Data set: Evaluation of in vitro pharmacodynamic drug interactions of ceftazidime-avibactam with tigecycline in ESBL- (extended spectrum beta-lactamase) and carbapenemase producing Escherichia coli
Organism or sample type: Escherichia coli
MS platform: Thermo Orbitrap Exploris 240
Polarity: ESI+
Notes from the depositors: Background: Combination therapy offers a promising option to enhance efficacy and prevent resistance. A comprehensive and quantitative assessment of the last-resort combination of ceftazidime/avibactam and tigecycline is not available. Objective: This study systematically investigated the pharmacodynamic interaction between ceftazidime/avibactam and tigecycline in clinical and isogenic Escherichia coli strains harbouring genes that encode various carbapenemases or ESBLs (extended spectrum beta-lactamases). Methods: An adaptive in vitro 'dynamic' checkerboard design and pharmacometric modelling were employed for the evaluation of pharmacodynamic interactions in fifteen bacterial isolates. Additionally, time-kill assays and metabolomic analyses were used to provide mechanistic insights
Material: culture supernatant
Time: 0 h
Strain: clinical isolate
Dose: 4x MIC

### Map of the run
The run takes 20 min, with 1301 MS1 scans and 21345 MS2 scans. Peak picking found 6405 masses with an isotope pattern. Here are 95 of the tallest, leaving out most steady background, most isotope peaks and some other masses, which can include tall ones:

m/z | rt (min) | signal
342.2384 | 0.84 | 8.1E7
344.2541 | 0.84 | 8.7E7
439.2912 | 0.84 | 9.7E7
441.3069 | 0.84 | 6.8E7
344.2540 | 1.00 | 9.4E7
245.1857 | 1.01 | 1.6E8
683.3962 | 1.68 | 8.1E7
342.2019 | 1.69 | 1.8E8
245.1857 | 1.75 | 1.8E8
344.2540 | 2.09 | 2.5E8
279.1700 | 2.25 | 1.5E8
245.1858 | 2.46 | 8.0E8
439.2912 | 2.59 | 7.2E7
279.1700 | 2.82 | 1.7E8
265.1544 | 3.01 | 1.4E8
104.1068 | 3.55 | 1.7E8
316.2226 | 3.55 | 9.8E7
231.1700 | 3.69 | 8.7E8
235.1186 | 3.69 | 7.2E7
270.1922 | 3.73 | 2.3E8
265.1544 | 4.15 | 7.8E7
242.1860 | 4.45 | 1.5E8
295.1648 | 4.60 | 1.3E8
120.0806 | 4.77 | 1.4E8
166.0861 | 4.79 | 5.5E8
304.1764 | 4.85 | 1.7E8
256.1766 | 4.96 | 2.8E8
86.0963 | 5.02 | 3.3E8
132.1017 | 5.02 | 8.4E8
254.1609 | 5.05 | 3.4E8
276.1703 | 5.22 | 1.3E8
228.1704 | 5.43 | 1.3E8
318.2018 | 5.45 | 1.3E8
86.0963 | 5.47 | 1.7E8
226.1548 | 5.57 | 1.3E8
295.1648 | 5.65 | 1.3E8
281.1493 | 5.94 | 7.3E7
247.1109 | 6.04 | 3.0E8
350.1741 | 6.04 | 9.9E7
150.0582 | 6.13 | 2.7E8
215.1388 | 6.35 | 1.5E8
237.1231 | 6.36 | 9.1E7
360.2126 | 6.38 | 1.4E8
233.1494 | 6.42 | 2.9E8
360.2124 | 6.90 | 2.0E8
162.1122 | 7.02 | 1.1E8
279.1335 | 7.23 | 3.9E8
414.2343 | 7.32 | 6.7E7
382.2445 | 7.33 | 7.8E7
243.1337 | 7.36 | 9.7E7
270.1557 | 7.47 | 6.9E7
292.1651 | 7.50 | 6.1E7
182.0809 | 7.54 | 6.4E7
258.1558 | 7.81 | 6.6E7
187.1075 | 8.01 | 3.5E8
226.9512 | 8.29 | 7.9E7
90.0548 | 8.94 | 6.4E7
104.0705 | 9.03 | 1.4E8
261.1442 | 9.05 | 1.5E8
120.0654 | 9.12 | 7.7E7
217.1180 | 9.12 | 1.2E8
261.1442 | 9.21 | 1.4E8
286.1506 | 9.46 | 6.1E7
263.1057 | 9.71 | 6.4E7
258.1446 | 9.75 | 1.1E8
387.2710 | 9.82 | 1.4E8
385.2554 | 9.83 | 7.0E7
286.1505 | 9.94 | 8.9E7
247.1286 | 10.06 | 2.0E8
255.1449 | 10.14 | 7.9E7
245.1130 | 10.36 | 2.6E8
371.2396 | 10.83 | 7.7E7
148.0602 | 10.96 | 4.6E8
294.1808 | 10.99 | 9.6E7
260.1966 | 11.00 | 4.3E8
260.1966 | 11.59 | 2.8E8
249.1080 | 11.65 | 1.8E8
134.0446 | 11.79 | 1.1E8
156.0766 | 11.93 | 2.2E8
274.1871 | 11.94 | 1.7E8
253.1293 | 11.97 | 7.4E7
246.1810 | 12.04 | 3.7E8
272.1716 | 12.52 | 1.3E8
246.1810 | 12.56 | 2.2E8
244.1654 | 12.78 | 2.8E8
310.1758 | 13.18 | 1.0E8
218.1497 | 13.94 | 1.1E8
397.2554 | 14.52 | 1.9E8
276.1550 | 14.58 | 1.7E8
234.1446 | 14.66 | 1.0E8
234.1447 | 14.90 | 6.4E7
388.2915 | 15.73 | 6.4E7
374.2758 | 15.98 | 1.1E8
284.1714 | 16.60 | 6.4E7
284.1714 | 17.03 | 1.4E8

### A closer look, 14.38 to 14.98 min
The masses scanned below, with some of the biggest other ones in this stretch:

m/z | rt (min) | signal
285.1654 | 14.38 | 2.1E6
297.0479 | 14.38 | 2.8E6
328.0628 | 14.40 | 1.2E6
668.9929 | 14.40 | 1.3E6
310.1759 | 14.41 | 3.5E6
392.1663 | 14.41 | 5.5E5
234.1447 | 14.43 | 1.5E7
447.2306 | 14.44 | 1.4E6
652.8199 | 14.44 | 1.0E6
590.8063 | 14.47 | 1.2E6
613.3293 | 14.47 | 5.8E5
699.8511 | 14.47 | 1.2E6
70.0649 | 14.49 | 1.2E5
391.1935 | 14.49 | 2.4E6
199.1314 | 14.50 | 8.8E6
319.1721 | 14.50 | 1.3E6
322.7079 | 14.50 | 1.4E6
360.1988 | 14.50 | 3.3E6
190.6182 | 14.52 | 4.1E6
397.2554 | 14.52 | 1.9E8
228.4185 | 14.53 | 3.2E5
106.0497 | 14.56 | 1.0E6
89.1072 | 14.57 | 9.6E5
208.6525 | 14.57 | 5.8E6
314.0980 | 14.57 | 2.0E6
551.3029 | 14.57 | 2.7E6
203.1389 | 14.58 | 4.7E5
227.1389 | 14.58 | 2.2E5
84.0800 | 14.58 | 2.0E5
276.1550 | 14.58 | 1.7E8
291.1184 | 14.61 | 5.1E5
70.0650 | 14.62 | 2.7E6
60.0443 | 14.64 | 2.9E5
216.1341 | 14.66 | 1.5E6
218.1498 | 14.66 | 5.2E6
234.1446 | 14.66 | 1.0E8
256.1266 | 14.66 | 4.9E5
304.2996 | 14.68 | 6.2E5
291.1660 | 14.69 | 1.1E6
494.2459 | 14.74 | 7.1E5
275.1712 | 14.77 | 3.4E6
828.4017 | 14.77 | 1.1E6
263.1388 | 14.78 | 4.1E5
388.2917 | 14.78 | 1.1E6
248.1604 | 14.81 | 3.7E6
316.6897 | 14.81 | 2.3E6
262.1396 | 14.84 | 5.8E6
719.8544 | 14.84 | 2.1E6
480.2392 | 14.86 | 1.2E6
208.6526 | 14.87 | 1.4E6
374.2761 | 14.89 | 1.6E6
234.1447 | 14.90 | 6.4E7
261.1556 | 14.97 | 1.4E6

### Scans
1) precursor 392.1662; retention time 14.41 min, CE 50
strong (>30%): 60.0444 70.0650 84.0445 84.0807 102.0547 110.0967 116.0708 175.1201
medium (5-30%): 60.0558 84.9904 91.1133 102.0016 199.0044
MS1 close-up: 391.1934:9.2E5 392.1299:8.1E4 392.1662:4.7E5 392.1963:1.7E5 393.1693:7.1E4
Ion formula probably C15H26N3O9+.

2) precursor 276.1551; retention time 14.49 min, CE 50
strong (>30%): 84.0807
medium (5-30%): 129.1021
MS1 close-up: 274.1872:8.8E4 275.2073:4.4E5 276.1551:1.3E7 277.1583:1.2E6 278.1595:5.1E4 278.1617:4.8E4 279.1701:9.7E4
Tentatively lysylglutamic acid, NCCCCC(N)C(=O)NC(CCC(=O)O)C(=O)O or a related isomer (C11H21N3O5, [M+H]+). Likely class: Carboxylic acids and derivatives.

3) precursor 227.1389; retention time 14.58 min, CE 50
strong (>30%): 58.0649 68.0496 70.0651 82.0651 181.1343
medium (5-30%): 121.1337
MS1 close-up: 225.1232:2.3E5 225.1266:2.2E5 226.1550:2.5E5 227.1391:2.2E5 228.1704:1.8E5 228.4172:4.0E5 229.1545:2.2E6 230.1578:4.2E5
Losses from the precursor: CH2O2 to 181.1343. Likely formula C11H18N2O3 ([M+H]+, ion C11H19N2O3+). Likely class: Carboxylic acids and derivatives.

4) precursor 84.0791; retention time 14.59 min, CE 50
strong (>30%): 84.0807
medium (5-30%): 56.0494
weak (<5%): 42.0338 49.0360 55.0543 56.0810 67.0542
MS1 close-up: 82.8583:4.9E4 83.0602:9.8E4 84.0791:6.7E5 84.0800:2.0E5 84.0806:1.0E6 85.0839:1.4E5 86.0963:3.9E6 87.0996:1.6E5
Appears at about the same time as scan 2, whose fragments include this mass, so it may be a piece formed before the scan. From this scan alone: Likely formula C5H9N ([M+H]+, ion C5H10N+).
Structure candidates for C5H9N [M+H]+, most likely first:
- Pentanenitrile, CCCCC#N 0.11
- 2-ethyl-3-methyl-2H-azirine, CCC1N=C1C 0.05
- 2-Methylbutyronitrile, CCC(C)C#N 0.05
- not listed 0.79

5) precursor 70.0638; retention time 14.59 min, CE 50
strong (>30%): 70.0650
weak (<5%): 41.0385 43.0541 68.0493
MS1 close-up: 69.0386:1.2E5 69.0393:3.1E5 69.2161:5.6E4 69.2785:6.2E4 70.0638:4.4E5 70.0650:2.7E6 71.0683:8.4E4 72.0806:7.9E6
Losses from the precursor: HCN to 43.0541. Fragments: 43.0541 C3H7+, 41.0385 C3H5+. Ion formula probably C4H8N+.

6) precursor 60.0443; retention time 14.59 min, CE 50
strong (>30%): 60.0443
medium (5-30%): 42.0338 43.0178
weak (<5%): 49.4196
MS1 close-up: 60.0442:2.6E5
Losses from the precursor: NH3 to 43.0178, H2O to 42.0338. Ion formula C2H6NO+; adduct and structure open. May be an in-source fragment.

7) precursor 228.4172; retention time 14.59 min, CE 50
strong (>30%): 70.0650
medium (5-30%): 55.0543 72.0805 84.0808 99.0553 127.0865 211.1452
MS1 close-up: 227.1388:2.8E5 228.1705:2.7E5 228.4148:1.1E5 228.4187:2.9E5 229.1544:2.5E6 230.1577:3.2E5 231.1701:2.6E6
Unknown. The spectrum may be mixed.

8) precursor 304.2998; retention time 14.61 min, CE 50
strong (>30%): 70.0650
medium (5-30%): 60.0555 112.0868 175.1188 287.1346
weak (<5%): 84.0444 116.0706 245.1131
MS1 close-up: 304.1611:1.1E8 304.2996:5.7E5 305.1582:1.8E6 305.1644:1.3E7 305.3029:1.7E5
Tentatively Benzododecinium, CCCCCCCCCCCC[N+](C)(C)Cc1ccccc1 or a related isomer (C21H38N, [M]+). The spectrum may be mixed.

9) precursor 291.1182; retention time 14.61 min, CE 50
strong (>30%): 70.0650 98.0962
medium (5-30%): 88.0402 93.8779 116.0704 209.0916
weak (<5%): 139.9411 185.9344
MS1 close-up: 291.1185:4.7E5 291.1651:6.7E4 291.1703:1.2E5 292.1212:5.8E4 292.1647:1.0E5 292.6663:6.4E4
Assigned product ions: 98.0962 C6H12N+, 70.0650 C4H8N+. Ion C11H19N2O7+; neutral C11H18N2O7, RDBE 4; structure open.

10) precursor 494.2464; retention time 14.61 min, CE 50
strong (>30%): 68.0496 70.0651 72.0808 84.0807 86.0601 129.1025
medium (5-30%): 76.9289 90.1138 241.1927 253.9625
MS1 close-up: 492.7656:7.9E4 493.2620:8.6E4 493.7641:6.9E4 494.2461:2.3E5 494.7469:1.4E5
By mass alone: 129.1025 C6H13N2O+, 86.0601 C4H8NO+, 84.0807 C5H10N+, 70.0651 C4H8N+, 68.0496 C4H6N+. Candidate ion formulas, none certain: C28H36N3O3S+ 0.32; C22H37N3NaO8+ 0.26.

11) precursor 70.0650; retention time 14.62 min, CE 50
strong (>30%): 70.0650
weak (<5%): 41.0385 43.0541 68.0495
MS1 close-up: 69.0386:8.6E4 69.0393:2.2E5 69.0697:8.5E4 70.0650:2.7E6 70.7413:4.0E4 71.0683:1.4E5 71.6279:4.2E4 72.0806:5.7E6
Losses from the precursor: HCN to 43.0541. Ion formula C4H8N+; adduct and structure open.

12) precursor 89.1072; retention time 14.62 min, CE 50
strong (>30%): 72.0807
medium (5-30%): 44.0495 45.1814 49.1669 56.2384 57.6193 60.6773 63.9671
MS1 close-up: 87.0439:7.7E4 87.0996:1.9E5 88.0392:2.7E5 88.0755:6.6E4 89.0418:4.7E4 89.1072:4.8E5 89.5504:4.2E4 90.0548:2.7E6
Losses from the precursor: NH3 to 72.0807, C2H7N to 44.0495. Likely formula C4H12N2 ([M+H]+, ion C4H13N2+). Likely class: Organonitrogen compounds.
Structure candidates for C4H12N2 [M+H]+, most likely first:
- Putrescine, NCCCCN 0.37
- 1,1-Dimethylethylenediamine, CN(C)CCN 0.03
- N-Ethylethylenediamine, CCNCCN 0.03
- not listed 0.57

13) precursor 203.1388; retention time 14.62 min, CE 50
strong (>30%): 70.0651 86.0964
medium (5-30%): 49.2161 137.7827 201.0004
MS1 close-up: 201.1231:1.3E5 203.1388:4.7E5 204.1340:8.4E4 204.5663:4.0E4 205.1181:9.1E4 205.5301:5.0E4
Likely formula C9H18N2O3 ([M+H]+, ion C9H19N2O3+). Likely class: Carboxylic acids and derivatives.
Structure candidates for C9H18N2O3 [M+H]+, most likely first:
- Leu-ala, CC(C)CC(N)C(=O)NC(C)C(=O)O 0.15
- Ala-Ile, CCC(C)C(NC(=O)C(C)N)C(=O)O 0.04
- not listed 0.81

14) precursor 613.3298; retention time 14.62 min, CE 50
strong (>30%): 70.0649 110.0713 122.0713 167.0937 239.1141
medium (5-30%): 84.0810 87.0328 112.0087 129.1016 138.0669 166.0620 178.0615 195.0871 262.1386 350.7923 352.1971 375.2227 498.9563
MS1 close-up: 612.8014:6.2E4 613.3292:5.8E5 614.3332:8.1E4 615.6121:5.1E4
Fragments: 239.1141 C10H15N4O3+, 129.1016 C6H13N2O+, 122.0713 C6H8N3+, 110.0713 C5H8N3+, 84.0810 C5H10N+, 70.0649 C4H8N+. Likely formula C26H44N8O9 ([M+H]+, ion C26H45N8O9+). Likely class: Polypeptides.

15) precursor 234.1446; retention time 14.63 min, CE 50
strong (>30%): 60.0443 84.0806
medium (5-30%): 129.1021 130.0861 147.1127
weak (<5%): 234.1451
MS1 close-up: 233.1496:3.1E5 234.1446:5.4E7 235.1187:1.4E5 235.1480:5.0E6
Likely Seryl-lysine, NCCCCC(NC(=O)C(N)CO)C(=O)O or a close isomer (C9H19N3O4, [M+H]+). Likely class: Carboxylic acids and derivatives.

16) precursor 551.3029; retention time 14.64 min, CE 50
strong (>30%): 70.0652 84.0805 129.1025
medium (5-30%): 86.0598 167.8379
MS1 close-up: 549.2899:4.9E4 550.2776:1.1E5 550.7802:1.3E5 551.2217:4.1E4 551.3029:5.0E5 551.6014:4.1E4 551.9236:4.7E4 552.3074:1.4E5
Comes out with scan 2, and together they fit one molecule, C11H21N3O5, as [M+H]+ there and [2M+H]+ here. That would make the ion C22H43N6O10+.

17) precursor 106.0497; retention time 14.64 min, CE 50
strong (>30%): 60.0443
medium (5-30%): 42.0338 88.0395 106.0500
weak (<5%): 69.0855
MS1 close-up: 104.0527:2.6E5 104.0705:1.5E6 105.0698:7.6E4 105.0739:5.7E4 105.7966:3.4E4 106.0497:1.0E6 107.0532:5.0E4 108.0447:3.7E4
Losses from the precursor: H2O to 88.0395, CH2O2 to 60.0443, CH2O2 + H2O to 42.0338. Peaks explained: 88.0395 C3H6NO2+, 60.0443 C2H6NO+, 42.0338 C2H4N+. [M+H]+ of C3H7NO3, probably SERINE, NC(CO)C(=O)O. Likely class: Carboxylic acids and derivatives.
Structure candidates for C3H7NO3 [M+H]+, most likely first:
- SERINE, NC(CO)C(=O)O 0.72
- not listed 0.28

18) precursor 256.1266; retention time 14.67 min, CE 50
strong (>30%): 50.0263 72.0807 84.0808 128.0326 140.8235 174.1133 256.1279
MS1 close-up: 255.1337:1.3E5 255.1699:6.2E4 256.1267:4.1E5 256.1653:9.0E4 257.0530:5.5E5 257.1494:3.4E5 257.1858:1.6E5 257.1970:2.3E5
Comes out with scan 15, and the two masses fit one molecule, C9H19N3O4, as [M+H]+ there and [M+Na]+ here. The ion is then C9H19N3NaO4+.

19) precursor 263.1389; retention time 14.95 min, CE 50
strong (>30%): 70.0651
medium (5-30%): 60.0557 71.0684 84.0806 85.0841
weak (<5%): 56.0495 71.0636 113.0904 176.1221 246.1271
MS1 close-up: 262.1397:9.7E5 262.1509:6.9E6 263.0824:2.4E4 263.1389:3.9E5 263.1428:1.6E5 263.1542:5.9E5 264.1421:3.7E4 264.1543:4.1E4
Likely formula C14H18N2O3 ([M+H]+, ion C14H19N2O3+). This scan alone may not settle the call. The spectrum may be mixed.

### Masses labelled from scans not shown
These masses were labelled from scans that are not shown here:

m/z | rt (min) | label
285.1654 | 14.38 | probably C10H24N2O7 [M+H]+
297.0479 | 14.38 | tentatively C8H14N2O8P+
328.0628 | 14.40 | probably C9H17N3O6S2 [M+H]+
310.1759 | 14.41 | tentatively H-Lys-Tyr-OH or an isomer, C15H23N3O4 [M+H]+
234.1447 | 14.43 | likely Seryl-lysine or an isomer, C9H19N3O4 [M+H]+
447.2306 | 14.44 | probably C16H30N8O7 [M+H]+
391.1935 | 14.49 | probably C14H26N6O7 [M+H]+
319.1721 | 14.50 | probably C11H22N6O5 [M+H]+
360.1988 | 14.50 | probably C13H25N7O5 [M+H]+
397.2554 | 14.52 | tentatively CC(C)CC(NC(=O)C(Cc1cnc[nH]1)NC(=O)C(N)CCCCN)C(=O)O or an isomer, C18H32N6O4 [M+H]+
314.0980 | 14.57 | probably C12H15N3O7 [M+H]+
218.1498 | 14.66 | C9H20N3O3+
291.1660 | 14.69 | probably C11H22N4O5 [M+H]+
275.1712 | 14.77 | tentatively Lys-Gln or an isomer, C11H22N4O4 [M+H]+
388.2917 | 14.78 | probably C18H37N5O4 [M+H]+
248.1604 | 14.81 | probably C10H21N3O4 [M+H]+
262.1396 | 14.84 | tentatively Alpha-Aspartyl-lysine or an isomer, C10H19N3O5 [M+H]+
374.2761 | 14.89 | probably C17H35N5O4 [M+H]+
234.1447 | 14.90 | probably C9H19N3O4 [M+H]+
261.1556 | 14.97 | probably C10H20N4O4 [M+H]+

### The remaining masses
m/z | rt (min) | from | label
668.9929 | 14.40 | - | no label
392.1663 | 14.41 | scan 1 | tentatively C15H26N3O9+
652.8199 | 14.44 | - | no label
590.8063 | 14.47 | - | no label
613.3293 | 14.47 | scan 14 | probably C26H44N8O9 [M+H]+
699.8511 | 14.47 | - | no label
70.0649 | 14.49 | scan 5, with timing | C4H8N+, probably an in-source fragment of the molecule that gives 613.3293 (C26H44N8O9)
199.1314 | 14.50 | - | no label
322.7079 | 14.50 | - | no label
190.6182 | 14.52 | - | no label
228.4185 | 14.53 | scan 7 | no label
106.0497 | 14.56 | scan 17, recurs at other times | likely SERINE, C3H7NO3 [M+H]+ (perhaps background, or a peak's tail)
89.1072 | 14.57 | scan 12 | probably C4H12N2 [M+H]+
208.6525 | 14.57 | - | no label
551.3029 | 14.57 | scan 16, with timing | probably [2M+H]+ of the molecule that gives 276.1550 (tentatively lysylglutamic acid or an isomer)
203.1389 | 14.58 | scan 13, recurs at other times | probably C9H18N2O3 [M+H]+ (perhaps background, or a peak's tail)
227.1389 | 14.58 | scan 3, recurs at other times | probably C11H18N2O3 [M+H]+ (perhaps background, or a peak's tail)
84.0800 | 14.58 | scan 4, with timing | C5H10N+, probably an in-source fragment of the molecule that gives 276.1550 (tentatively lysylglutamic acid or an isomer)
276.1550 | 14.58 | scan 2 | tentatively lysylglutamic acid or an isomer, C11H21N3O5 [M+H]+
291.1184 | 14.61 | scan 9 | C11H19N2O7+
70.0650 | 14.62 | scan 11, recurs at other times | C4H8N+ (perhaps background, or a peak's tail)
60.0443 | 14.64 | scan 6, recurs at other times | C2H6NO+ (perhaps background, or a peak's tail)
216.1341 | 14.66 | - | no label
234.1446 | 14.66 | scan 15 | likely Seryl-lysine or an isomer, C9H19N3O4 [M+H]+
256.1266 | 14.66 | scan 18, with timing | probably [M+Na]+ of the molecule that gives 234.1446 (likely Seryl-lysine or an isomer)
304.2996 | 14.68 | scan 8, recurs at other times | tentatively Benzododecinium or an isomer, C21H38N [M]+ (the spectrum may be mixed), usually a lab contaminant (perhaps background, or a peak's tail)
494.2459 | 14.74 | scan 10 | no label
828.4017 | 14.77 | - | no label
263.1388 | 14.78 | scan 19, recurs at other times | probably C14H18N2O3 [M+H]+ (the spectrum may be mixed) (perhaps background, or a peak's tail)
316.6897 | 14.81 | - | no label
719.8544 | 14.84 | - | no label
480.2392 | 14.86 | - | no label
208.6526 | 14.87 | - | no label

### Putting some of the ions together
- At 14.47 min, 2 masses probably come from one molecule, C26H44N8O9: 613.3293 [M+H]+ and 70.0649 fragment.
- At 14.58 min, 3 masses probably come from one molecule, tentatively lysylglutamic acid or an isomer (C11H21N3O5): 276.1550 [M+H]+, 551.3029 [2M+H]+ and 84.0800 fragment.
- At 14.66 min, 2 masses probably come from one molecule, likely Seryl-lysine or an isomer (C9H19N3O4): 234.1446 [M+H]+ and 256.1266 [M+Na]+.